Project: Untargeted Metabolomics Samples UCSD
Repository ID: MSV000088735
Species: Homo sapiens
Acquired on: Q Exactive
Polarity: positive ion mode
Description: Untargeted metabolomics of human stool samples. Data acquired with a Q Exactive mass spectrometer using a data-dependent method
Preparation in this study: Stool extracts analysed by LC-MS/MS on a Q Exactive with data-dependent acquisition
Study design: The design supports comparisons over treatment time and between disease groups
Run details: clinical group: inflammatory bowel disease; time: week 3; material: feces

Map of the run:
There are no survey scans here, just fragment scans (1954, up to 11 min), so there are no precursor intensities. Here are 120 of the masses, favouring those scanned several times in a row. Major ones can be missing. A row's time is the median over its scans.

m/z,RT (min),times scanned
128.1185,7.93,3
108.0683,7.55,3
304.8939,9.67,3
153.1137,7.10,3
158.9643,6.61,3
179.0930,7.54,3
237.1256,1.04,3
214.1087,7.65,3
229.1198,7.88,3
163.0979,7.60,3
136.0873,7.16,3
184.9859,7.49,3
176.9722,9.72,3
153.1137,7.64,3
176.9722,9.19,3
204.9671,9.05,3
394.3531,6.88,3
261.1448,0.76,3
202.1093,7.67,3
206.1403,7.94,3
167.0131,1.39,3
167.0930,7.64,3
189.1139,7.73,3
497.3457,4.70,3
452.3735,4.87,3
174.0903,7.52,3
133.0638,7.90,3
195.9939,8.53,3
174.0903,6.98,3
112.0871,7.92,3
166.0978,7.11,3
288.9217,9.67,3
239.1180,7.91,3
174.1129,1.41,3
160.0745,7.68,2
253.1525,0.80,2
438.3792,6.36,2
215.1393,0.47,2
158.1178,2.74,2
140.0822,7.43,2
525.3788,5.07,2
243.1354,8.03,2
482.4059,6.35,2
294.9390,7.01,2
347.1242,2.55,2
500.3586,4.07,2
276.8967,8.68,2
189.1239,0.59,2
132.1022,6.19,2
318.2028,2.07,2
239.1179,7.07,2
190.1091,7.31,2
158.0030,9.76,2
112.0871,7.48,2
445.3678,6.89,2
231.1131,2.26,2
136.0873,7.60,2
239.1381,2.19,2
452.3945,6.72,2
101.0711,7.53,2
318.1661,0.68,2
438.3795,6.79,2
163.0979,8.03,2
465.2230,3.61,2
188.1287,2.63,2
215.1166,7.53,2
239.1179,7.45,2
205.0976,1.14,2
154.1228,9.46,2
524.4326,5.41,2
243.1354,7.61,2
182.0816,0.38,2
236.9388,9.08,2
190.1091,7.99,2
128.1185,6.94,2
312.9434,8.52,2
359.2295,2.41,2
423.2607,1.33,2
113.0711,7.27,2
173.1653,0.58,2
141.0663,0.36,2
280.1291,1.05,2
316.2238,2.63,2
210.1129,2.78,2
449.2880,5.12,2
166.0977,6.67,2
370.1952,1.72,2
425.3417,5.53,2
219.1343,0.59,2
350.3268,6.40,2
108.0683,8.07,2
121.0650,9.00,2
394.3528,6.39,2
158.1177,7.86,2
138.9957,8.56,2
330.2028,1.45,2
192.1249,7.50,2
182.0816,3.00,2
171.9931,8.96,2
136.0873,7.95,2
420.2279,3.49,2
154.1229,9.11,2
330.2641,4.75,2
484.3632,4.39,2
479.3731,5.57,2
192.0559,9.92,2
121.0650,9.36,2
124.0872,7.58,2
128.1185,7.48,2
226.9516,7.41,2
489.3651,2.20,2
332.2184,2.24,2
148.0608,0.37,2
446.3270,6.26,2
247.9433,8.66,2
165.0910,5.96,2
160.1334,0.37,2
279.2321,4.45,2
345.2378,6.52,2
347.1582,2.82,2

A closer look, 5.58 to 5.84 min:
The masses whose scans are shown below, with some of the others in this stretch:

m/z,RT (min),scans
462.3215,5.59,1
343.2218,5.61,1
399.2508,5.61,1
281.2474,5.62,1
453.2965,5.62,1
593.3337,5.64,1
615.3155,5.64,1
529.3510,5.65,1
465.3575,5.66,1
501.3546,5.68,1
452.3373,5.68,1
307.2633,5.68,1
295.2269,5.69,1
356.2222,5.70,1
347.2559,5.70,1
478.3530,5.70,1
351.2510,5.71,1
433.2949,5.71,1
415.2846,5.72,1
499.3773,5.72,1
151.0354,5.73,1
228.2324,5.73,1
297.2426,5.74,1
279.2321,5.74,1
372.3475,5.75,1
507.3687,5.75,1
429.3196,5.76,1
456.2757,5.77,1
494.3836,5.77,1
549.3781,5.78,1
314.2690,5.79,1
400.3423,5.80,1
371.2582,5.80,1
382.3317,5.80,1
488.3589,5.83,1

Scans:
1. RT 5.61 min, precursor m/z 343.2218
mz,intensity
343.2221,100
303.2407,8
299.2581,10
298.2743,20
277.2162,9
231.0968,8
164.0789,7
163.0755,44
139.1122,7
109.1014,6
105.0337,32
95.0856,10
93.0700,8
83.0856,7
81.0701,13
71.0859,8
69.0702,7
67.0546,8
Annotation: Low-mass fragments fit 139.1122 C9H15O+, 109.1014 C8H13+, 95.0856 C7H11+, 93.0700 C7H9+, 83.0856 C6H11+, 81.0701 C6H9+, 71.0859 C5H11+, 69.0702 C5H9+, 67.0546 C5H7+.

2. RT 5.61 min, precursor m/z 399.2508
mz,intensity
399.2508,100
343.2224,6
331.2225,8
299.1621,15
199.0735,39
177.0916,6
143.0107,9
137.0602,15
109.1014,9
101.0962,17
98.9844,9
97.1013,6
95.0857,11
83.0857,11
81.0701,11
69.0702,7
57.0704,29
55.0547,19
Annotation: [M+H]+ of C18H39O7P; best candidate, uncertain: Tri(butoxyethyl)phosphate, CCCCOCCOP(=O)(OCCOCCCC)OCCOCCCC.
Fragment ions: 55.0547 C4H7+; 57.0704 C4H9+; 69.0702 C5H9+; 81.0701 C6H9+; 83.0857 C6H11+; 95.0857 C7H11+; 97.1013 C7H13+; 98.9844 H4O4P+; 101.0962 C6H13O+; 109.1014 C8H13+; 137.0602 C8H9O2+; 143.0107 C2H8O5P+; 177.0916 C11H13O2+; 199.0735 C6H16O5P+; 299.1621 C12H28O6P+; 399.2508 C18H40O7P+ precursor
Candidates for C18H39O7P [M+H]+, with the chance of each: Tri(butoxyethyl)phosphate, CCCCOCCOP(=O)(OCCOCCCC)OCCOCCCC (0.65); tris[2-(2-methylpropoxy)ethyl] phosphate, CC(C)COCCOP(=O)(OCCOCC(C)C)OCCOCC(C)C (0.03); tris(2-butan-2-yloxyethyl) phosphate, CCC(C)OCCOP(=O)(OCCOC(C)CC)OCCOC(C)CC (0.03); not listed (0.29)

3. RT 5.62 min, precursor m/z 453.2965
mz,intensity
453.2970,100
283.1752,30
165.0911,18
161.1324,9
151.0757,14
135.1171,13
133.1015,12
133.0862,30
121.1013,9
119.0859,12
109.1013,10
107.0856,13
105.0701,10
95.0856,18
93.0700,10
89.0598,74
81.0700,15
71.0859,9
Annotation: Low-mass fragments fit 161.1324 C12H17+, 135.1171 C10H15+, 133.1015 C10H13+, 133.0862 C6H13O3+, 121.1013 C9H13+, 119.0859 C9H11+, 109.1013 C8H13+, 107.0856 C8H11+, 105.0701 C8H9+, 95.0856 C7H11+, 93.0700 C7H9+, 89.0598 C4H9O2+, 81.0700 C6H9+, 71.0859 C5H11+.

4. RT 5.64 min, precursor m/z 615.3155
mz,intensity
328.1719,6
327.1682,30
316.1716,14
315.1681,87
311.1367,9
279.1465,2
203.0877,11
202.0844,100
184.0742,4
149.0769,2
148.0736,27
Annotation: Likely formula C33H44N4O6 ([M+Na]+, ion C33H44N4NaO6+). Likely class: Tetrapyrroles and derivatives.
Fragment ions: 148.0736 C7H11NNaO+; 202.0844 C10H13NNaO2+; 315.1681 C16H24N2NaO3+; 327.1682 C17H24N2NaO3+
Candidates for C33H44N4O6 [M+Na]+, with the chance of each: C=CC1=C(C)C(Cc2[nH]c(CC3=C(CCC(=O)O)C(C)C(=CC4NC(=O)C(C)C4CC)N3)c(CCC(=O)O)c2C)NC1=O (0.14); not listed (0.86)

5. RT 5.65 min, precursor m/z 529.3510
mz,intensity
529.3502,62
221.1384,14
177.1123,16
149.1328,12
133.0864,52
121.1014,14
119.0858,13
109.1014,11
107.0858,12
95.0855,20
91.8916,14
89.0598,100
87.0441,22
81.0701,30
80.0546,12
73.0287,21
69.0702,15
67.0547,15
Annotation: Tentative formulas, best first: C30H50NaO6+, score 0.10. Low-mass fragments fit 149.1328 C11H17+, 133.0864 C6H13O3+, 121.1014 C9H13+, 119.0858 C9H11+, 109.1014 C8H13+, 107.0858 C8H11+, 95.0855 C7H11+, 89.0598 C4H9O2+, 87.0441 C4H7O2+, 81.0701 C6H9+, 73.0287 C3H5O2+, 69.0702 C5H9+, 67.0547 C5H7+.

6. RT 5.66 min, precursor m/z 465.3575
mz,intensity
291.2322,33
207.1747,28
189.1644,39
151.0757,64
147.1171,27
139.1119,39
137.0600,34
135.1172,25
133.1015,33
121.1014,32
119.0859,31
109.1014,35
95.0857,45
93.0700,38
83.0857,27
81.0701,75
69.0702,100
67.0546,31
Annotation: Ion formula probably C28H49O5+.
Fragment ions: 67.0546 C5H7+; 69.0702 C5H9+; 81.0701 C6H9+; 83.0857 C6H11+; 93.0700 C7H9+; 95.0857 C7H11+; 109.1014 C8H13+; 119.0859 C9H11+; 121.1014 C9H13+; 133.1015 C10H13+; 135.1172 C10H15+; 137.0600 C8H9O2+; 139.1119 C9H15O+; 147.1171 C11H15+; 151.0757 C9H11O2+; 189.1644 C14H21+; 207.1747 C14H23O+; 291.2322 C19H31O2+

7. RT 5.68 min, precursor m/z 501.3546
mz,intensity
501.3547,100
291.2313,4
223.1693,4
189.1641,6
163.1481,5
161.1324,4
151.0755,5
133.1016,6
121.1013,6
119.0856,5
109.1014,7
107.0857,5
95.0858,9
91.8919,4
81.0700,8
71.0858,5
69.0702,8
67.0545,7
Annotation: Likely formula C29H50O5 ([M+Na]+, ion C29H50NaO5+). Likely class: Prenol lipids. Another ion of the same compound would help confirm this.
Fragment ions: 67.0545 C5H7+; 69.0702 C5H9+; 71.0858 C5H11+; 81.0700 C6H9+; 95.0858 C7H11+; 107.0857 C8H11+; 109.1014 C8H13+; 119.0856 C9H11+; 121.1013 C9H13+; 133.1016 C10H13+; 151.0755 C9H11O2+; 161.1324 C12H17+; 163.1481 C12H19+; 189.1641 C14H21+; 223.1693 C14H23O2+; 501.3547 C29H50NaO5+ precursor

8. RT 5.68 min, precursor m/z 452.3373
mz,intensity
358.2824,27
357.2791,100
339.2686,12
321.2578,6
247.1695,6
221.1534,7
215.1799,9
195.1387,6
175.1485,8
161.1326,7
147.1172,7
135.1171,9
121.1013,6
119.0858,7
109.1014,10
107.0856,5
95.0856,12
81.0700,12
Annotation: Composition C26H46NO5+; not identified further. Likely class: Steroids and steroid derivatives.
Fragment ions: 81.0700 C6H9+; 95.0856 C7H11+; 107.0856 C8H11+; 109.1014 C8H13+; 119.0858 C9H11+; 121.1013 C9H13+; 135.1171 C10H15+; 147.1172 C11H15+; 161.1326 C12H17+; 175.1485 C13H19+; 195.1387 C12H19O2+; 215.1799 C16H23+; 221.1534 C14H21O2+; 247.1695 C16H23O2+; 321.2578 C24H33+; 339.2686 C24H35O+; 357.2791 C24H37O2+

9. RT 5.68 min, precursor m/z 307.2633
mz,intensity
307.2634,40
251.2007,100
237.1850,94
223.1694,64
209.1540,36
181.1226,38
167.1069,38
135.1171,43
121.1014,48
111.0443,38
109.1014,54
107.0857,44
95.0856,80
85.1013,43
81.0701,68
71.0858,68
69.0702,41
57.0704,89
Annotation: Composition C20H35O2+; not identified further.
Fragment ions: 57.0704 C4H9+; 69.0702 C5H9+; 71.0858 C5H11+; 81.0701 C6H9+; 85.1013 C6H13+; 95.0856 C7H11+; 107.0857 C8H11+; 109.1014 C8H13+; 111.0443 C6H7O2+; 121.1014 C9H13+; 135.1171 C10H15+; 167.1069 C10H15O2+; 181.1226 C11H17O2+; 209.1540 C13H21O2+ (C7H14 lost); 223.1694 C14H23O2+ (C6H12 lost); 237.1850 C15H25O2+ (C5H10 lost); 251.2007 C16H27O2+ (C4H8 lost); 307.2634 C20H35O2+ precursor

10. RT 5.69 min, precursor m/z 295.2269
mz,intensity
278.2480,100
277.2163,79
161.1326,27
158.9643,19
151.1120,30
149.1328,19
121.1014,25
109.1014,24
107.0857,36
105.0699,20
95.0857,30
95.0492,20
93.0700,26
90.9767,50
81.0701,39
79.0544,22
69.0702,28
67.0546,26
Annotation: Likely formula C18H30O3 ([M+H]+, ion C18H31O3+).
Fragment ions: 67.0546 C5H7+; 69.0702 C5H9+; 79.0544 C6H7+; 81.0701 C6H9+; 93.0700 C7H9+; 95.0492 C6H7O+; 95.0857 C7H11+; 105.0699 C8H9+; 107.0857 C8H11+; 109.1014 C8H13+; 121.1014 C9H13+; 149.1328 C11H17+; 151.1120 C10H15O+; 161.1326 C12H17+; 277.2163 C18H29O2+ (H2O lost)

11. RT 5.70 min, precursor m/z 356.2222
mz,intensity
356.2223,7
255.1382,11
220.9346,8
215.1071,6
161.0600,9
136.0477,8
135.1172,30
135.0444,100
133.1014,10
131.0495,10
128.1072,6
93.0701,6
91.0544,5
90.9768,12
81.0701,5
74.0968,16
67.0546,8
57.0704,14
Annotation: Composition C22H30NO3+; not identified further. Likely class: Benzodioxoles.
Fragment ions: 57.0704 C4H9+; 67.0546 C5H7+; 74.0968 C4H12N+; 81.0701 C6H9+; 91.0544 C7H7+; 93.0701 C7H9+; 128.1072 C7H14NO+; 131.0495 C9H7O+; 133.1014 C10H13+; 135.0444 C8H7O2+; 135.1172 C10H15+; 161.0600 C10H9O2+; 215.1071 C14H15O2+; 255.1382 C17H19O2+; 356.2223 C22H30NO3+ precursor

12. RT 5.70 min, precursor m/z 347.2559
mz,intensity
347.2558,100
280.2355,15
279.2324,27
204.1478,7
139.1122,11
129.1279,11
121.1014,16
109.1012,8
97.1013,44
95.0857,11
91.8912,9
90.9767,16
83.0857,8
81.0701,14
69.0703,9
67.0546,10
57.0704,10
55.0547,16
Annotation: Low-mass fragments fit 139.1122 C9H15O+, 129.1279 C8H17O+, 121.1014 C9H13+, 109.1012 C8H13+, 97.1013 C7H13+, 95.0857 C7H11+, 83.0857 C6H11+, 81.0701 C6H9+, 69.0703 C5H9+, 67.0546 C5H7+, 57.0704 C4H9+, 55.0547 C4H7+.

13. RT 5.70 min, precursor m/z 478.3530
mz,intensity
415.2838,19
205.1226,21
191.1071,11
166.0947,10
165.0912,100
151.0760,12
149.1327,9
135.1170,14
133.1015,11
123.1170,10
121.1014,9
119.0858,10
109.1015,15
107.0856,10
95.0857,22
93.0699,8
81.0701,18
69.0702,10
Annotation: Ion formula probably C28H48NO5+.
Fragment ions: 69.0702 C5H9+; 81.0701 C6H9+; 93.0699 C7H9+; 95.0857 C7H11+; 107.0856 C8H11+; 109.1015 C8H13+; 119.0858 C9H11+; 121.1014 C9H13+; 123.1170 C9H15+; 133.1015 C10H13+; 135.1170 C10H15+; 149.1327 C11H17+; 151.0760 C9H11O2+; 165.0912 C10H13O2+; 191.1071 C12H15O2+; 205.1226 C13H17O2+; 415.2838 C26H39O4+

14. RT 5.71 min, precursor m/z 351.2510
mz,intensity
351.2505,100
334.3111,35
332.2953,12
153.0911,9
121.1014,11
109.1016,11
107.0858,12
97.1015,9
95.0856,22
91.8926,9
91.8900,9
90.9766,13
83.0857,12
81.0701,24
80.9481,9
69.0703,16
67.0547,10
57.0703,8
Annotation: Composition C19H36NaO4+; not identified further. Likely class: Fatty Acyls. Another ion of the same compound would help confirm this.
Fragment ions: 57.0703 C4H9+; 67.0547 C5H7+; 69.0703 C5H9+; 81.0701 C6H9+; 83.0857 C6H11+; 95.0856 C7H11+; 97.1015 C7H13+; 107.0858 C8H11+; 109.1016 C8H13+; 121.1014 C9H13+; 153.0911 C9H13O2+; 351.2505 C19H36NaO4+ precursor

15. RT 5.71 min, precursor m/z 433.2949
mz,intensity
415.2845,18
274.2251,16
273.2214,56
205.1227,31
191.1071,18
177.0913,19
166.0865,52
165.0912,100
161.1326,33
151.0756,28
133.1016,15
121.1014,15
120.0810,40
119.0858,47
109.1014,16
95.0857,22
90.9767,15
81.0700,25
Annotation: Mass differences fit H2O to 415.2845. Low-mass fragments fit 161.1326 C12H17+, 133.1016 C10H13+, 121.1014 C9H13+, 120.0810 C8H10N+, 119.0858 C9H11+, 109.1014 C8H13+, 95.0857 C7H11+, 81.0700 C6H9+.

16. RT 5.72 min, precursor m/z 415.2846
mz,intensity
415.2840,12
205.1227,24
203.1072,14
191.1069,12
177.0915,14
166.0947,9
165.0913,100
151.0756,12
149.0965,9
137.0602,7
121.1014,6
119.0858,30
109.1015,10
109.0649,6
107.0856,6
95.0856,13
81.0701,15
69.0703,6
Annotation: Composition C26H39O4+; not identified further.
Fragment ions: 69.0703 C5H9+; 81.0701 C6H9+; 95.0856 C7H11+; 107.0856 C8H11+; 109.0649 C7H9O+; 109.1015 C8H13+; 119.0858 C9H11+; 121.1014 C9H13+; 137.0602 C8H9O2+; 149.0965 C10H13O+; 151.0756 C9H11O2+; 165.0913 C10H13O2+; 177.0915 C11H13O2+; 191.1069 C12H15O2+; 203.1072 C13H15O2+; 205.1227 C13H17O2+; 415.2840 C26H39O4+ precursor

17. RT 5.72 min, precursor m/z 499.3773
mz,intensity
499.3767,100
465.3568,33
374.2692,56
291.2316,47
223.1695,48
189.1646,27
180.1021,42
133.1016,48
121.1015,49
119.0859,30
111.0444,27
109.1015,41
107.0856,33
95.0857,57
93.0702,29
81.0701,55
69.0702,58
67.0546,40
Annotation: Ion formula probably C30H52NaO4+. This scan alone may not settle the call.
Fragment ions: 67.0546 C5H7+; 69.0702 C5H9+; 81.0701 C6H9+; 93.0702 C7H9+; 95.0857 C7H11+; 107.0856 C8H11+; 109.1015 C8H13+; 111.0444 C6H7O2+; 119.0859 C9H11+; 121.1015 C9H13+; 133.1016 C10H13+; 189.1646 C14H21+; 223.1695 C14H23O2+; 291.2316 C19H31O2+; 499.3767 C30H52NaO4+ precursor

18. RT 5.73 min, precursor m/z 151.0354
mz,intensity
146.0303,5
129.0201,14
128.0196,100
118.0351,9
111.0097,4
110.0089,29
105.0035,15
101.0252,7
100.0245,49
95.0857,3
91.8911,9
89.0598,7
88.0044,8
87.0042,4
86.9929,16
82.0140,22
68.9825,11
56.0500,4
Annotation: Probably not a sample metabolite as such: magnesium adduct ion, MgC5H7N2O2+.

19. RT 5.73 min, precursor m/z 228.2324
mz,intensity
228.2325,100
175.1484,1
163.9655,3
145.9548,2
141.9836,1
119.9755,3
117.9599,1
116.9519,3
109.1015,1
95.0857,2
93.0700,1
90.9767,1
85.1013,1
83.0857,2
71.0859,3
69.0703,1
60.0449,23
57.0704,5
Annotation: Likely formula C14H29NO ([M+H]+, ion C14H30NO+).
Fragment ions: 57.0704 C4H9+; 60.0449 C2H6NO+; 71.0859 C5H11+; 83.0857 C6H11+; 85.1013 C6H13+; 95.0857 C7H11+; 109.1015 C8H13+; 228.2325 C14H30NO+ precursor
Candidates for C14H29NO [M+H]+, with the chance of each: N-dodecylacetamide, CCCCCCCCCCCCNC(C)=O (0.36); not listed (0.64)

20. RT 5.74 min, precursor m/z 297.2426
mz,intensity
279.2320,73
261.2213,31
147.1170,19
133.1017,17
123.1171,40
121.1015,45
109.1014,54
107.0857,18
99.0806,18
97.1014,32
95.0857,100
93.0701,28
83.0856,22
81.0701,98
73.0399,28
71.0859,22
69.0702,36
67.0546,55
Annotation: A weak lead: FA 18:1;O2, C18H34O4, [M+H-H2O]+.
Fragment ions: 67.0546 C5H7+; 69.0702 C5H9+; 71.0859 C5H11+; 81.0701 C6H9+; 83.0856 C6H11+; 93.0701 C7H9+; 95.0857 C7H11+; 97.1014 C7H13+; 99.0806 C6H11O+; 107.0857 C8H11+; 109.1014 C8H13+; 121.1015 C9H13+; 123.1171 C9H15+; 133.1017 C10H13+; 147.1170 C11H15+; 261.2213 C18H29O+ (2 H2O lost); 279.2320 C18H31O2+ (H2O lost)

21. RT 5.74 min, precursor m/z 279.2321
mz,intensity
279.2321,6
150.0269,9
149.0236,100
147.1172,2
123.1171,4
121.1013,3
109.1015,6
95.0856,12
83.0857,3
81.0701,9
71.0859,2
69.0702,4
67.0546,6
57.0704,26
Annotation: Elutes with scan 20, and together they fit one molecule, C18H34O4, as [M+H-H2O]+ there and [M+H-2H2O]+ here. The ion is then C18H31O2+.

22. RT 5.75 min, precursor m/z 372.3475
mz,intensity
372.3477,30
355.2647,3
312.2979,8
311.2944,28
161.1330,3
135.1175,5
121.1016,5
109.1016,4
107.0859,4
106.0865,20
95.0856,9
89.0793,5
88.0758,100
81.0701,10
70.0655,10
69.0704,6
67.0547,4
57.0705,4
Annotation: Likely formula C22H45NO3 ([M+H]+, ion C22H46NO3+). Likely class: Fatty Acyls.
Fragment ions: 69.0704 C5H9+; 70.0655 C4H8N+; 81.0701 C6H9+; 88.0758 C4H10NO+; 95.0856 C7H11+; 106.0865 C4H12NO2+; 121.1016 C9H13+; 135.1175 C10H15+; 311.2944 C20H39O2+ (C2H7NO lost); 372.3477 C22H46NO3+ precursor

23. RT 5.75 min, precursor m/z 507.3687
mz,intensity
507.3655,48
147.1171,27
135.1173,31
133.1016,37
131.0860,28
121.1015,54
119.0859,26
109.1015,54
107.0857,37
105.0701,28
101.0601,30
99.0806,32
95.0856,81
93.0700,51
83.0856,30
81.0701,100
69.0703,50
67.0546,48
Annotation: Composition C30H51O6+; not identified further.
Fragment ions: 67.0546 C5H7+; 69.0703 C5H9+; 81.0701 C6H9+; 83.0856 C6H11+; 93.0700 C7H9+; 95.0856 C7H11+; 99.0806 C6H11O+; 101.0601 C5H9O2+; 105.0701 C8H9+; 107.0857 C8H11+; 109.1015 C8H13+; 119.0859 C9H11+; 121.1015 C9H13+; 131.0860 C10H11+; 133.1016 C10H13+; 135.1173 C10H15+; 147.1171 C11H15+; 507.3655 C30H51O6+ precursor

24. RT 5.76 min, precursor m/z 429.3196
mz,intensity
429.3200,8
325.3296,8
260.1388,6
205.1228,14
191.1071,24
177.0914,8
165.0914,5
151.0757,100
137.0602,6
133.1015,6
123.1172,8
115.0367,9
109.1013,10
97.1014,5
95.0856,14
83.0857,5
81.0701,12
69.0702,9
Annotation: Low-mass fragments fit 165.0914 C10H13O2+, 151.0757 C9H11O2+, 137.0602 C8H9O2+, 133.1015 C10H13+, 123.1172 C9H15+, 109.1013 C8H13+, 97.1014 C7H13+, 95.0856 C7H11+, 83.0857 C6H11+, 81.0701 C6H9+, 69.0702 C5H9+.

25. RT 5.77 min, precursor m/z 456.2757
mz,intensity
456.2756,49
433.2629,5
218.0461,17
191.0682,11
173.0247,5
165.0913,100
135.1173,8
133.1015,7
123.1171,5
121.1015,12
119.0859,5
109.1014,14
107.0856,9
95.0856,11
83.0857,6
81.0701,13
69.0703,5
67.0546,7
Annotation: Low-mass fragments fit 135.1173 C10H15+, 133.1015 C10H13+, 123.1171 C9H15+, 121.1015 C9H13+, 109.1014 C8H13+, 107.0856 C8H11+, 95.0856 C7H11+, 83.0857 C6H11+, 81.0701 C6H9+, 69.0703 C5H9+, 67.0546 C5H7+.

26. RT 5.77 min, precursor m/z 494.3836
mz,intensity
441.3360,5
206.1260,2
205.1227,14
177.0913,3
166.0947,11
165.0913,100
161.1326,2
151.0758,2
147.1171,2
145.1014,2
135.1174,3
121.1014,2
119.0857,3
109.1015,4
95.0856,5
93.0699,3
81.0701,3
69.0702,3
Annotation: Likely formula C29H48O5 ([M+NH4]+, ion C29H52NO5+). Likely class: Prenol lipids.
Fragment ions: 95.0856 C7H11+; 165.0913 C10H13O2+; 205.1227 C13H17O2+; 441.3360 C29H45O3+ (2 H2O + NH3 lost)
Candidates for C29H48O5 [M+NH4]+, with the chance of each: Cc1c(C)c2c(c(C)c1O)CCC(C)(CCCC(C)CCCC(C)(O)CCCC(C)C(=O)O)O2 (in silico) (0.16); not listed (0.84)

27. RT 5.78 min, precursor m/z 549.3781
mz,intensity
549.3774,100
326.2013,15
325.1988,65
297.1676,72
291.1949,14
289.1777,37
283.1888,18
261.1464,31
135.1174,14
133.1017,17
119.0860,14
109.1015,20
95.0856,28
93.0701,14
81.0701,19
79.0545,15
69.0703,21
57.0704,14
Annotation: Ion formula probably C30H54NaO7+. Another ion of the same compound would help confirm this.
Fragment ions: 57.0704 C4H9+; 69.0703 C5H9+; 79.0545 C6H7+; 81.0701 C6H9+; 93.0701 C7H9+; 95.0856 C7H11+; 109.1015 C8H13+; 119.0860 C9H11+; 133.1017 C10H13+; 135.1174 C10H15+; 261.1464 C14H22NaO3+; 283.1888 C14H28NaO4+; 289.1777 C16H26NaO3+; 297.1676 C14H26NaO5+; 325.1988 C16H30NaO5+; 549.3774 C30H54NaO7+ precursor

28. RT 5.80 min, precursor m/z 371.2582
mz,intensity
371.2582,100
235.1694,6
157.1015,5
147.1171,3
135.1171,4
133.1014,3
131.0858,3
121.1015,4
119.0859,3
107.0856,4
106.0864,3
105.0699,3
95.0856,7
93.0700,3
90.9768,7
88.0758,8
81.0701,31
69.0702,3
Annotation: Likely formula C24H34O3 ([M+H]+, ion C24H35O3+). Likely class: Steroids and steroid derivatives.
Fragment ions: 69.0702 C5H9+; 81.0701 C6H9+; 93.0700 C7H9+; 95.0856 C7H11+; 105.0699 C8H9+; 107.0856 C8H11+; 119.0859 C9H11+; 121.1015 C9H13+; 131.0858 C10H11+; 133.1014 C10H13+; 135.1171 C10H15+; 147.1171 C11H15+; 157.1015 C12H13+; 235.1694 C15H23O2+; 371.2582 C24H35O3+ precursor
Candidates for C24H34O3 [M+H]+, with the chance of each: CC(CCC(=O)O)C1CCC2C3C(=O)C=C4C=CCCC4(C)C3CCC12C (in silico) (0.11); CC12CCC(O)CC1=CC(=O)C1C2CCC2(C)C1CC(O)C2C1=CCCC1 (0.10); CC(CCC(=O)O)C1CCC2C3=CC=C4CC(=O)CCC4(C)C3CCC21C (0.06); not listed (0.73)

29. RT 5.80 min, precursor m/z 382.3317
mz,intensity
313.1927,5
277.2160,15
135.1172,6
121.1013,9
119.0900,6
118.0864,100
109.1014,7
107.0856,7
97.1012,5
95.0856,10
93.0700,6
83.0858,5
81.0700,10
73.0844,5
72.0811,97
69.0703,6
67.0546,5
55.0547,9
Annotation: Probably FA 18:1 amide of valine, C23H43NO3, as [M+H]+.
Fragment ions: 55.0547 C4H7+; 67.0546 C5H7+; 69.0703 C5H9+; 72.0811 C4H10N+; 81.0700 C6H9+; 83.0858 C6H11+; 93.0700 C7H9+; 95.0856 C7H11+; 97.1012 C7H13+; 107.0856 C8H11+; 109.1014 C8H13+; 118.0864 C5H12NO2+; 121.1013 C9H13+; 135.1172 C10H15+

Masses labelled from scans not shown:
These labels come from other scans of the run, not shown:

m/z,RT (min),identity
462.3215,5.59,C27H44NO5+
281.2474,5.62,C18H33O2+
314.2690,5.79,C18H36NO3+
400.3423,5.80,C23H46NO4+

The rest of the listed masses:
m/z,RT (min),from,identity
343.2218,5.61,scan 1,unlabelled
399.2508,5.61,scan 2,"tentatively Tri(butoxyethyl)phosphate, C18H39O7P [M+H]+, usually a lab contaminant"
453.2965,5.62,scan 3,unlabelled
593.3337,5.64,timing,probably [M+H]+ of the molecule that gives 615.3155 (C33H44N4O6)
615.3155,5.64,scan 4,probably C33H44N4O6 [M+Na]+
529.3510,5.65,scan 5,unlabelled
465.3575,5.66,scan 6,tentatively C28H49O5+
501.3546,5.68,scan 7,probably C29H50O5 [M+Na]+
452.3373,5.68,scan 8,C26H46NO5+
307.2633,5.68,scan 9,C20H35O2+
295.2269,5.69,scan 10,probably C18H30O3 [M+H]+
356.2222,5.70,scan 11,C22H30NO3+
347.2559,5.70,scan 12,unlabelled
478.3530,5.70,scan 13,tentatively C28H48NO5+
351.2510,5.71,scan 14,probably C19H36NaO4+
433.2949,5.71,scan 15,unlabelled
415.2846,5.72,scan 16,C26H39O4+
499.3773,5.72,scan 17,tentatively C30H52NaO4+
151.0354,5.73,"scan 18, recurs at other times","probably a magnesium adduct ion (perhaps background, or a peak's tail)"
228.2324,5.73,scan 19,probably C14H29NO [M+H]+
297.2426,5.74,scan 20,"tentatively FA 18:1;O2, C18H34O4 [M+H-H2O]+"
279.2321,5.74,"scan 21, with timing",probably [M+H-2H2O]+ of the molecule that gives 297.2426 (tentatively FA 18:1;O2)
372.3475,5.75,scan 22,probably C22H45NO3 [M+H]+
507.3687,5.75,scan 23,C30H51O6+
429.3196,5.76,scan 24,unlabelled
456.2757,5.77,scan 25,unlabelled
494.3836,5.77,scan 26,probably C29H48O5 [M+NH4]+
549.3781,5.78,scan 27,tentatively C30H54NaO7+
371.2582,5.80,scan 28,probably C24H34O3 [M+H]+
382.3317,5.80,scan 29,"likely FA 18:1 amide of valine, C23H43NO3 [M+H]+"
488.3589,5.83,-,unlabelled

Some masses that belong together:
- At 5.64 min, 2 masses probably come from one molecule, C33H44N4O6: 615.3155 [M+Na]+ and 593.3337 [M+H]+.
- At 5.74 min, 2 masses probably come from one molecule, tentatively FA 18:1;O2 (C18H34O4): 297.2426 [M+H-H2O]+ and 279.2321 [M+H-2H2O]+.